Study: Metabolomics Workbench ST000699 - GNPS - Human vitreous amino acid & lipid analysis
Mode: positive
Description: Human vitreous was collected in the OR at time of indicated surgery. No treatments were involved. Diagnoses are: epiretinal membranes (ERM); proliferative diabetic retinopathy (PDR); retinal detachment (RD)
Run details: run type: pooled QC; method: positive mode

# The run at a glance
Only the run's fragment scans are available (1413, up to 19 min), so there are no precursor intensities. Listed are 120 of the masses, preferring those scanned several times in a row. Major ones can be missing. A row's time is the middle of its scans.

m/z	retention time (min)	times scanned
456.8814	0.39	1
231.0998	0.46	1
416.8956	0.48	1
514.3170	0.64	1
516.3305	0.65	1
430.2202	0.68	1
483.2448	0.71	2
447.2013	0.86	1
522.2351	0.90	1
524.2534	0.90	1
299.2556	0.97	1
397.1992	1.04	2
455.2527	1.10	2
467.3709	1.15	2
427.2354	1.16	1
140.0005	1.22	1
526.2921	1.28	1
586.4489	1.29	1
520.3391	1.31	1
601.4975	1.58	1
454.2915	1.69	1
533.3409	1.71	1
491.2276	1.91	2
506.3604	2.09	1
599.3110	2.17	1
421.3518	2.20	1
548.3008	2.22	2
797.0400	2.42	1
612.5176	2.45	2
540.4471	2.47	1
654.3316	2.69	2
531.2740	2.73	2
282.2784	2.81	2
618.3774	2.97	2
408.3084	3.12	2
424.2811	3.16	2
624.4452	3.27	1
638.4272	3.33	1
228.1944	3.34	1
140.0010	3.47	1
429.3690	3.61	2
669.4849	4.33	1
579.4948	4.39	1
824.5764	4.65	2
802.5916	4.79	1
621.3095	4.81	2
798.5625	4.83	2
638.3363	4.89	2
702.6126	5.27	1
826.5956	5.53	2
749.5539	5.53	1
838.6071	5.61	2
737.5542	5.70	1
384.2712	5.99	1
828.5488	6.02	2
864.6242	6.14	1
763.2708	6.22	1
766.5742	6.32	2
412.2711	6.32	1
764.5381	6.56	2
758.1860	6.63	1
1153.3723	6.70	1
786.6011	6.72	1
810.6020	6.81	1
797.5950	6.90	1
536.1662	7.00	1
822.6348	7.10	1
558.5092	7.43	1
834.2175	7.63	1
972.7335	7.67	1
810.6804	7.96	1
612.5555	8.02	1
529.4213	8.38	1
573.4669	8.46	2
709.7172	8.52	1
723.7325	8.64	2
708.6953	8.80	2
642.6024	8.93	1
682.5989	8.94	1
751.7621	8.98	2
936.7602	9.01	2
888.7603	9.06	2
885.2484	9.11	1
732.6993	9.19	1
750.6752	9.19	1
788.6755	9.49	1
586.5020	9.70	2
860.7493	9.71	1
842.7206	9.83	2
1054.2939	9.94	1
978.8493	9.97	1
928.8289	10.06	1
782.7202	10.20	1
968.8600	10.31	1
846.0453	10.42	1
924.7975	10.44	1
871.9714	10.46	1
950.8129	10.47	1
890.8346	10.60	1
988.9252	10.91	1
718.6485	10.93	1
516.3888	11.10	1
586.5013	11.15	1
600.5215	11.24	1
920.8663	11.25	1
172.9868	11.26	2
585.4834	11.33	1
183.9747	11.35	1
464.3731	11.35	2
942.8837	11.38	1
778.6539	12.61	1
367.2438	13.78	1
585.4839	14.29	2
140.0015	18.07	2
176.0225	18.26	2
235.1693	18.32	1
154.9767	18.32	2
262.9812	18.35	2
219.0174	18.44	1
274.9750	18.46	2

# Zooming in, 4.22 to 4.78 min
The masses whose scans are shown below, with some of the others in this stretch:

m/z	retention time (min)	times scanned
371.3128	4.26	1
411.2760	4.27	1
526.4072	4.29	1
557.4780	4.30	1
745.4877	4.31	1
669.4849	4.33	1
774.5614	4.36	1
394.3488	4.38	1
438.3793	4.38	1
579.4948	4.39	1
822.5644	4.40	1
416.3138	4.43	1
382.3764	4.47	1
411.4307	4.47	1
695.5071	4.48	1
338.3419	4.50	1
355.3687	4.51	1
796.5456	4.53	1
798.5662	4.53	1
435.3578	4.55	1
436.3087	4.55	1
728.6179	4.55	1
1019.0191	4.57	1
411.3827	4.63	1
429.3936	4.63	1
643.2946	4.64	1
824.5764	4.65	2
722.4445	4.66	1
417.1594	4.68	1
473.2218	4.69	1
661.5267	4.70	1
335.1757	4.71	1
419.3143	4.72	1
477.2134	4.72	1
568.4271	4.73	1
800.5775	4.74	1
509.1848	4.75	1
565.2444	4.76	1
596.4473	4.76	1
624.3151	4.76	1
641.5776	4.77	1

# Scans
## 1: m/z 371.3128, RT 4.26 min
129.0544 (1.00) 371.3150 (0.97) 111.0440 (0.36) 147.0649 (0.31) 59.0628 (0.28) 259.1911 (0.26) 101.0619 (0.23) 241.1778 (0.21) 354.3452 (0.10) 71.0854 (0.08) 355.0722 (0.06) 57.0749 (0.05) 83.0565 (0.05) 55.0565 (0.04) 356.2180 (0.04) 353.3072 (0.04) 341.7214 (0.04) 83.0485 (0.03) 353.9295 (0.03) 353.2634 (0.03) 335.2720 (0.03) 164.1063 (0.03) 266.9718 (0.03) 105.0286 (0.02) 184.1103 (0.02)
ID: Tentatively Di(2-ethylhexyl) adipate, CCCCC(CC)COC(=O)CCCCC(=O)OCC(CC)CCCC (C22H42O4, [M+H]+). Likely class: Fatty Acyls. A better scan would help confirm this.
Peak assignments: 371.3150: C22H43O4+ (precursor); 259.1911: C14H27O4+; 147.0649: C6H11O4+; 129.0544: C6H9O3+; 111.0440: C6H7O2+; 71.0854: C5H11+
Ranked candidates for C22H42O4 [M+H]+: Di(2-ethylhexyl) adipate, CCCCC(CC)COC(=O)CCCCC(=O)OCC(CC)CCCC, p=58%; bis(2,2,4-trimethylpentyl) hexanedioate, CC(C)CC(C)(C)COC(=O)CCCCC(=O)OCC(C)(C)CC(C)C, p=4%; Dioctyl adipate, CCCCCCCCOC(=O)CCCCC(=O)OCCCCCCCC, p=3%; none of these, p=35%

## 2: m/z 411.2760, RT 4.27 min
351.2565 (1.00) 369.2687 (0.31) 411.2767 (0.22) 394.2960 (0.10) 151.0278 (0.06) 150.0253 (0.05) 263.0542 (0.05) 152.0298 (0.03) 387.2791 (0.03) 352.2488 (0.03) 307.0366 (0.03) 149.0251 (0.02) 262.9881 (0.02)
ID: Mass differences fit C2H2O to 369.2687, C2H4O2 to 351.2565. No confident formula. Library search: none.

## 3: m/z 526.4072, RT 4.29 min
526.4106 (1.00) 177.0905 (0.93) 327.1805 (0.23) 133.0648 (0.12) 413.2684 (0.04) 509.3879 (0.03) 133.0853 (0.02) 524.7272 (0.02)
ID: Formula candidates: C30H56NO6+, score 0.29. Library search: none.

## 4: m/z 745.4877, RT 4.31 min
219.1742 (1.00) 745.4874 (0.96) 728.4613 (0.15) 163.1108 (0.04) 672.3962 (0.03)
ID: Tentatively CC(C)(C)c1cc(Cn2c(=O)n(Cc3cc(C(C)(C)C)c(O)c(C(C)(C)C)c3)c(=O)n(Cc3cc(C(C)(C)C)c(O)c(C(C)(C)C)c3)c2=O)ccc1O (C44H61N3O6, [M+NH4]+). Likely class: Benzene and substituted derivatives.
Peak assignments: 745.4874: C44H65N4O6+ (precursor); 728.4613: C44H62N3O6+ (NH3 lost); 219.1742: C15H23O+
Ranked candidates for C44H61N3O6 [M+NH4]+: CC(C)(C)c1cc(Cn2c(=O)n(Cc3cc(C(C)(C)C)c(O)c(C(C)(C)C)c3)c(=O)n(Cc3cc(C(C)(C)C)c(O)c(C(C)(C)C)c3)c2=O)ccc1O, p=67%; none of these, p=33%

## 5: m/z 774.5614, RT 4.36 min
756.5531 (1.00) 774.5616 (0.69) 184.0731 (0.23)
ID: Probably PC 34:2;O, C42H80NO9P, as [M+H]+.
Peak assignments: 774.5616: C42H81NO9P+ (precursor); 756.5531: C42H79NO8P+ (H2O lost); 184.0731: C5H15NO4P+

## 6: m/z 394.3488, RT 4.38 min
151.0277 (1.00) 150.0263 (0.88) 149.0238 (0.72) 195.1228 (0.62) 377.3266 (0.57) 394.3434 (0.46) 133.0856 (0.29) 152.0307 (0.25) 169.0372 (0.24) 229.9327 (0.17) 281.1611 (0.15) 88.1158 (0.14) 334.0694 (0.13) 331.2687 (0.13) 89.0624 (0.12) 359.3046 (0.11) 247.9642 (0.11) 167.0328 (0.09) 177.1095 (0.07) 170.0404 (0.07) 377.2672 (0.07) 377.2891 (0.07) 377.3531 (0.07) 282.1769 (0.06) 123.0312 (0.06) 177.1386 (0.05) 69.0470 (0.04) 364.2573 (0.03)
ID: Best ion formula, uncertain: C21H48NO5+. The call may need more than this one scan.

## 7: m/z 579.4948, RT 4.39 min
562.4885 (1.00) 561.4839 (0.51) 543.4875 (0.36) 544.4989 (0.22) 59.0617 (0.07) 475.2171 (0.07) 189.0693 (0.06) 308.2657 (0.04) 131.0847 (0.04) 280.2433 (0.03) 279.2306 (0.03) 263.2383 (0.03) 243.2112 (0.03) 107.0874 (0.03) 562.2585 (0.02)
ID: Mass differences fit H2O to 561.4839. Low-mass fragments fit 59.0617 C2H7N2+. No confident formula. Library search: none.

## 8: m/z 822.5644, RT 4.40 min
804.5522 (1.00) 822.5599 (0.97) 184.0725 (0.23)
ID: Probably PC 38:6;O, C46H80NO9P, as [M+H]+.
Peak assignments: 822.5599: C46H81NO9P+ (precursor); 804.5522: C46H79NO8P+ (H2O lost); 184.0725: C5H15NO4P+

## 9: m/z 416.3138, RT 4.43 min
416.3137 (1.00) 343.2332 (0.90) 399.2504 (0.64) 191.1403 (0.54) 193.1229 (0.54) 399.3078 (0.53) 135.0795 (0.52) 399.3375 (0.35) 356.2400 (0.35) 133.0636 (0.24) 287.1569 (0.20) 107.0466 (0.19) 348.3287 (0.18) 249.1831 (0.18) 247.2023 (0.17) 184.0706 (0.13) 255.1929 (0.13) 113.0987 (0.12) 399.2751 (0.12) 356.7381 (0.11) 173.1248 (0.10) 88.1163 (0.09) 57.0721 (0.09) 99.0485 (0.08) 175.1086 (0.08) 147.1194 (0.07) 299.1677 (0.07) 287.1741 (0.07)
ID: Best ion formula, uncertain: C26H42NO3+. A better scan would help confirm this. Much of the strong signal is not assigned to this ion.

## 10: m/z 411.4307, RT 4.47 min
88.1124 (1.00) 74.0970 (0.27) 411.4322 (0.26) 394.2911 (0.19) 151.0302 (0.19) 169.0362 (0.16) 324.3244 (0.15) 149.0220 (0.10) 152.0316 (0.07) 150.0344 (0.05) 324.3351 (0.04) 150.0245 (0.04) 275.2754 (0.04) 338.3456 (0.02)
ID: C26H55N2O+; most likely C26H55N2O as [M]+. No structure assigned. Likely class: Fatty Acyls.
Peak assignments: 411.4322: C26H55N2O+ (precursor); 324.3244: C21H42NO+ (C5H13N lost); 88.1124: C5H14N+; 74.0970: C4H12N+
Ranked candidates for C26H55N2O [M]+: dimethyl-[3-(octadecanoylamino)propyl]-propylazanium, CCCCCCCCCCCCCCCCCC(=O)NCCC[N+](C)(C)CCC, p=36%; diethyl-methyl-[3-(octadecanoylamino)propyl]azanium, CCCCCCCCCCCCCCCCCC(=O)NCCC[N+](C)(CC)CC, p=16%; CCCCCCCCCCCCCCCCCC(=O)NC(CC)[N+](C)(C)CCC (in silico), p=4%; none of these, p=44%

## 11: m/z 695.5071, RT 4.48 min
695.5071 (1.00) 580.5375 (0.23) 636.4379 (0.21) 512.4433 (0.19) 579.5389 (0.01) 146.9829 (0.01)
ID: Ion formula C37H73N2NaO6P+; adduct and structure open. Likely class: Sphingolipids.
Peak assignments: 695.5071: C37H73N2NaO6P+ (precursor); 636.4379: C34H64NNaO6P+ (C3H9N lost)

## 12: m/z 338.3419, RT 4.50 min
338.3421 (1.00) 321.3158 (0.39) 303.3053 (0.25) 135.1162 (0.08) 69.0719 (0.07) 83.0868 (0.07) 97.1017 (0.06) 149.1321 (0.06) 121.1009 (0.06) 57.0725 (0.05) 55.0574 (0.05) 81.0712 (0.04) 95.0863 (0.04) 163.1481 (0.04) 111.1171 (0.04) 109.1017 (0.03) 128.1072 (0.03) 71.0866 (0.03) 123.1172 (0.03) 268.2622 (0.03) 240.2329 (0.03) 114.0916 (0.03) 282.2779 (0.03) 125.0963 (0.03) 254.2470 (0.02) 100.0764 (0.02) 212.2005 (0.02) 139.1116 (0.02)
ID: C22H43NO, seen as [M+H]+: FA 22:1 amide. Class: fatty acid amide.
Peak assignments: 338.3421: C22H44NO+ (precursor); 321.3158: C22H41O+ (NH3 lost); 303.3053: C22H39+ (H2O + NH3 lost); 254.2470: C16H32NO+ (C6H12 lost); 240.2329: C15H30NO+ (C7H14 lost); 212.2005: C13H26NO+; 163.1481: C12H19+; 149.1321: C11H17+; 139.1116: C9H15O+; 135.1162: C10H15+; 128.1072: C7H14NO+; 125.0963: C8H13O+; 123.1172: C9H15+; 121.1009: C9H13+; 114.0916: C6H12NO+; 111.1171: C8H15+; 109.1017: C8H13+; 100.0764: C5H10NO+; 97.1017: C7H13+; 95.0863: C7H11+; 83.0868: C6H11+; 71.0866: C5H11+

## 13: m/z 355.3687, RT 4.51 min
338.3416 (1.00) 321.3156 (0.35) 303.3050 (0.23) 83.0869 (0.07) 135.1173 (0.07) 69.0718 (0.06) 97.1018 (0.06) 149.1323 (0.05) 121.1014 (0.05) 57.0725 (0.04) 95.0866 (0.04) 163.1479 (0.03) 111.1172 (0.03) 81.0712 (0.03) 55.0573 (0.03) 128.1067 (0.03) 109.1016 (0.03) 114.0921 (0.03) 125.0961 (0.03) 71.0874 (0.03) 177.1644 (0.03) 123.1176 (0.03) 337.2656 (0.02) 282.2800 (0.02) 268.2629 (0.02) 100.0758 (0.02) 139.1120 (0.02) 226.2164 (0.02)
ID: Appears at about the same time as scan 12, and together they fit one molecule, C22H43NO, as [M+H]+ there and [M+NH4]+ here. The ion is then C22H47N2O+.
Peak assignments: 338.3416: C22H44NO+ (NH3 lost); 149.1323: C11H17+; 135.1173: C10H15+; 121.1014: C9H13+; 97.1018: C7H13+

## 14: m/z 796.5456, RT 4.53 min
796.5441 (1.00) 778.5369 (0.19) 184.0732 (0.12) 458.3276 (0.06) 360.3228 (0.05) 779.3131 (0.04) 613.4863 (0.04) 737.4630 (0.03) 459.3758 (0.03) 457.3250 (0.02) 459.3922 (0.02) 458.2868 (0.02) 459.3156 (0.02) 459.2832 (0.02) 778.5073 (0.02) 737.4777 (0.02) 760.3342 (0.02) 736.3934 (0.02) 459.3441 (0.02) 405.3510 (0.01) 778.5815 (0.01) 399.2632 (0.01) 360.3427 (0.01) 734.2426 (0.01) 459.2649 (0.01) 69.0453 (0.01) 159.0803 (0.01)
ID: Tentatively the lipid PC 36:5;O (C44H78NO9P, [M+H]+).
Peak assignments: 796.5441: C44H79NO9P+ (precursor); 778.5369: C44H77NO8P+ (H2O lost); 737.4777: C41H70O9P+ (C3H9N lost); 459.3441: C29H47O4+; 458.2868: C20H45NO8P+; 184.0732: C5H15NO4P+

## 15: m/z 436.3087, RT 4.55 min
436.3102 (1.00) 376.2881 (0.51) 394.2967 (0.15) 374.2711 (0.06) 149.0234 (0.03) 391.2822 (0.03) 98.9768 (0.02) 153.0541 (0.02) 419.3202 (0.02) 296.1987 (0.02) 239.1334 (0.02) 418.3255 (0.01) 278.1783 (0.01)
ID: Mass differences fit C2H4O2 to 376.2881. Formula candidates: C22H46NO5S+, score 0.44. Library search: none.

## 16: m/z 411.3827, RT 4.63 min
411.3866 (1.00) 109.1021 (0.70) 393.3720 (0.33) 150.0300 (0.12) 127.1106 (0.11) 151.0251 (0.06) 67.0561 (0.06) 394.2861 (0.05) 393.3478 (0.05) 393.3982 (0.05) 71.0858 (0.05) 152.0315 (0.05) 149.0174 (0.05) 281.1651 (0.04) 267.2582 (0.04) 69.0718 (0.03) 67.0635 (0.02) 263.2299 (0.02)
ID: Best ion formula, uncertain: C26H51O3+. A better scan would help confirm this.
Peak assignments: 411.3866: C26H51O3+ (precursor); 393.3720: C26H49O2+ (H2O lost); 109.1021: C8H13+; 71.0858: C5H11+

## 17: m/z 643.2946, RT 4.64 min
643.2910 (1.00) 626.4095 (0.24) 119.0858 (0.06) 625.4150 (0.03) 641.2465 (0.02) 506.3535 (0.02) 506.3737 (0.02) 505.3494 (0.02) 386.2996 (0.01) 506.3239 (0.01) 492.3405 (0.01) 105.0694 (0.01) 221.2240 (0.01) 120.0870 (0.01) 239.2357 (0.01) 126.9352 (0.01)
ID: Best ion formula, uncertain: C33H50NaO7P2+. This ion alone may not settle the call.

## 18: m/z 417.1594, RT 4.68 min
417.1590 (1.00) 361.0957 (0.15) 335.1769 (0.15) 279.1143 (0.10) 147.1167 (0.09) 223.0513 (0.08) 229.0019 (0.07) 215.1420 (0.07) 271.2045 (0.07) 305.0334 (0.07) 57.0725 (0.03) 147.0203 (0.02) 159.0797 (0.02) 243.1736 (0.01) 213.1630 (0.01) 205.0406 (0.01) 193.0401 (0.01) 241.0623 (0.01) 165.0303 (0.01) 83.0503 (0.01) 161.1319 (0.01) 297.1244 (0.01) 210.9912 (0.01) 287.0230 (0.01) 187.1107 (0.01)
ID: Tentatively CC(C)(C)c1ccc(OP2OCC3(COP(O)OC3)CO2)c(C(C)(C)C)c1 (C19H30O6P2, [M+H]+). Likely class: Benzene and substituted derivatives.
Peak assignments: 417.1590: C19H31O6P2+ (precursor); 361.0957: C15H23O6P2+ (C4H8 lost); 335.1769: C19H28O3P+ (H3O3P lost); 305.0334: C11H15O6P2+; 287.0230: C11H13O5P2+; 243.1736: C17H23O+; 229.0019: C5H11O6P2+; 215.1420: C15H19O+; 213.1630: C16H21+; 210.9912: C5H9O5P2+; 161.1319: C12H17+; 159.0797: C11H11O+; 147.1167: C11H15+; 147.0203: C5H8O3P+; 83.0503: C5H7O+
Ranked candidates for C19H30O6P2 [M+H]+: CC(C)(C)c1ccc(OP2OCC3(COP(O)OC3)CO2)c(C(C)(C)C)c1, p=58%; none of these, p=42%

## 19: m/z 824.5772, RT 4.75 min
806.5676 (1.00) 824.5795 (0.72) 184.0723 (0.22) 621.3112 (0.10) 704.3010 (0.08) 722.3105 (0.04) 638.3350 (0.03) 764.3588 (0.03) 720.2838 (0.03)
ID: Probably PC 36:2;O, C44H84NO9P, as [M+Na]+. This ion alone may not settle the call.
Peak assignments: 824.5795: C44H84NNaO9P+ (precursor); 806.5676: C44H82NNaO8P+ (H2O lost)

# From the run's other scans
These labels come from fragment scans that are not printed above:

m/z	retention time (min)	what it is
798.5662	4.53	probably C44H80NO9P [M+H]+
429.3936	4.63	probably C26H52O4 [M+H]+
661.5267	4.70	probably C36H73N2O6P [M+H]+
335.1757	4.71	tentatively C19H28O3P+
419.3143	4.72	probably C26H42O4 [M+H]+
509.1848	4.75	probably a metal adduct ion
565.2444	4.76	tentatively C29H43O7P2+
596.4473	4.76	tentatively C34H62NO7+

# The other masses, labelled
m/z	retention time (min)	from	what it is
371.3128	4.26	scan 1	tentatively Di(2-ethylhexyl) adipate, C22H42O4 [M+H]+, usually a lab contaminant
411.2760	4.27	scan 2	no label
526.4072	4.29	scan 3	no label
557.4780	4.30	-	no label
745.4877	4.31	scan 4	tentatively CC(C)(C)c1cc(Cn2c(=O)n(Cc3cc(C(C)(C)C)c(O)c(C(C)(C)C)c3)c(=O)n(Cc3cc(C(C)(C)C)c(O)c(C(C)(C)C)c3)c2=O)ccc1O, C44H61N3O6 [M+NH4]+, usually a lab contaminant
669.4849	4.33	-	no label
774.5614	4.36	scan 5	likely PC 34:2;O, C42H80NO9P [M+H]+
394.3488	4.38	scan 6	tentatively C21H48NO5+
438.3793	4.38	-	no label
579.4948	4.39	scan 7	no label
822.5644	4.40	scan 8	likely PC 38:6;O, C46H80NO9P [M+H]+
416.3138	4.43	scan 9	tentatively C26H42NO3+ (the spectrum may be mixed)
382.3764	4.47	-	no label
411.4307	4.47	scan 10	probably C26H55N2O [M]+
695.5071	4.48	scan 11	C37H73N2NaO6P+
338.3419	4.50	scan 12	putatively FA 22:1 amide, C22H43NO [M+H]+, usually a lab contaminant
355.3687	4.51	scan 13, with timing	probably [M+NH4]+ of the molecule that gives 338.3419 (putatively FA 22:1 amide), usually a lab contaminant
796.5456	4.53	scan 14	tentatively PC 36:5;O, C44H78NO9P [M+H]+
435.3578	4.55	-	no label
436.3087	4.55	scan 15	no label
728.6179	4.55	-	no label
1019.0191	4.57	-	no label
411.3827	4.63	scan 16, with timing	probably [M+H-H2O]+ of the molecule that gives 429.3936 (C26H52O4)
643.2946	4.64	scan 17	tentatively C33H50NaO7P2+
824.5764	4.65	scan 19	likely PC 36:2;O, C44H84NO9P [M+Na]+
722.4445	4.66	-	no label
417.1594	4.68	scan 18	tentatively CC(C)(C)c1ccc(OP2OCC3(COP(O)OC3)CO2)c(C(C)(C)C)c1, C19H30O6P2 [M+H]+, usually a lab contaminant
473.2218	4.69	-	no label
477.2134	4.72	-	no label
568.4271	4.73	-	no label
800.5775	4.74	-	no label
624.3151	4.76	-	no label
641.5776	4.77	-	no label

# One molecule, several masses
- At 4.50 min, 2 masses probably come from one molecule, putatively FA 22:1 amide (C22H43NO), usually a lab contaminant: 338.3419 [M+H]+ and 355.3687 [M+NH4]+.
- At 4.63 min, 2 masses probably come from one molecule, C26H52O4: 429.3936 [M+H]+ and 411.3827 [M+H-H2O]+.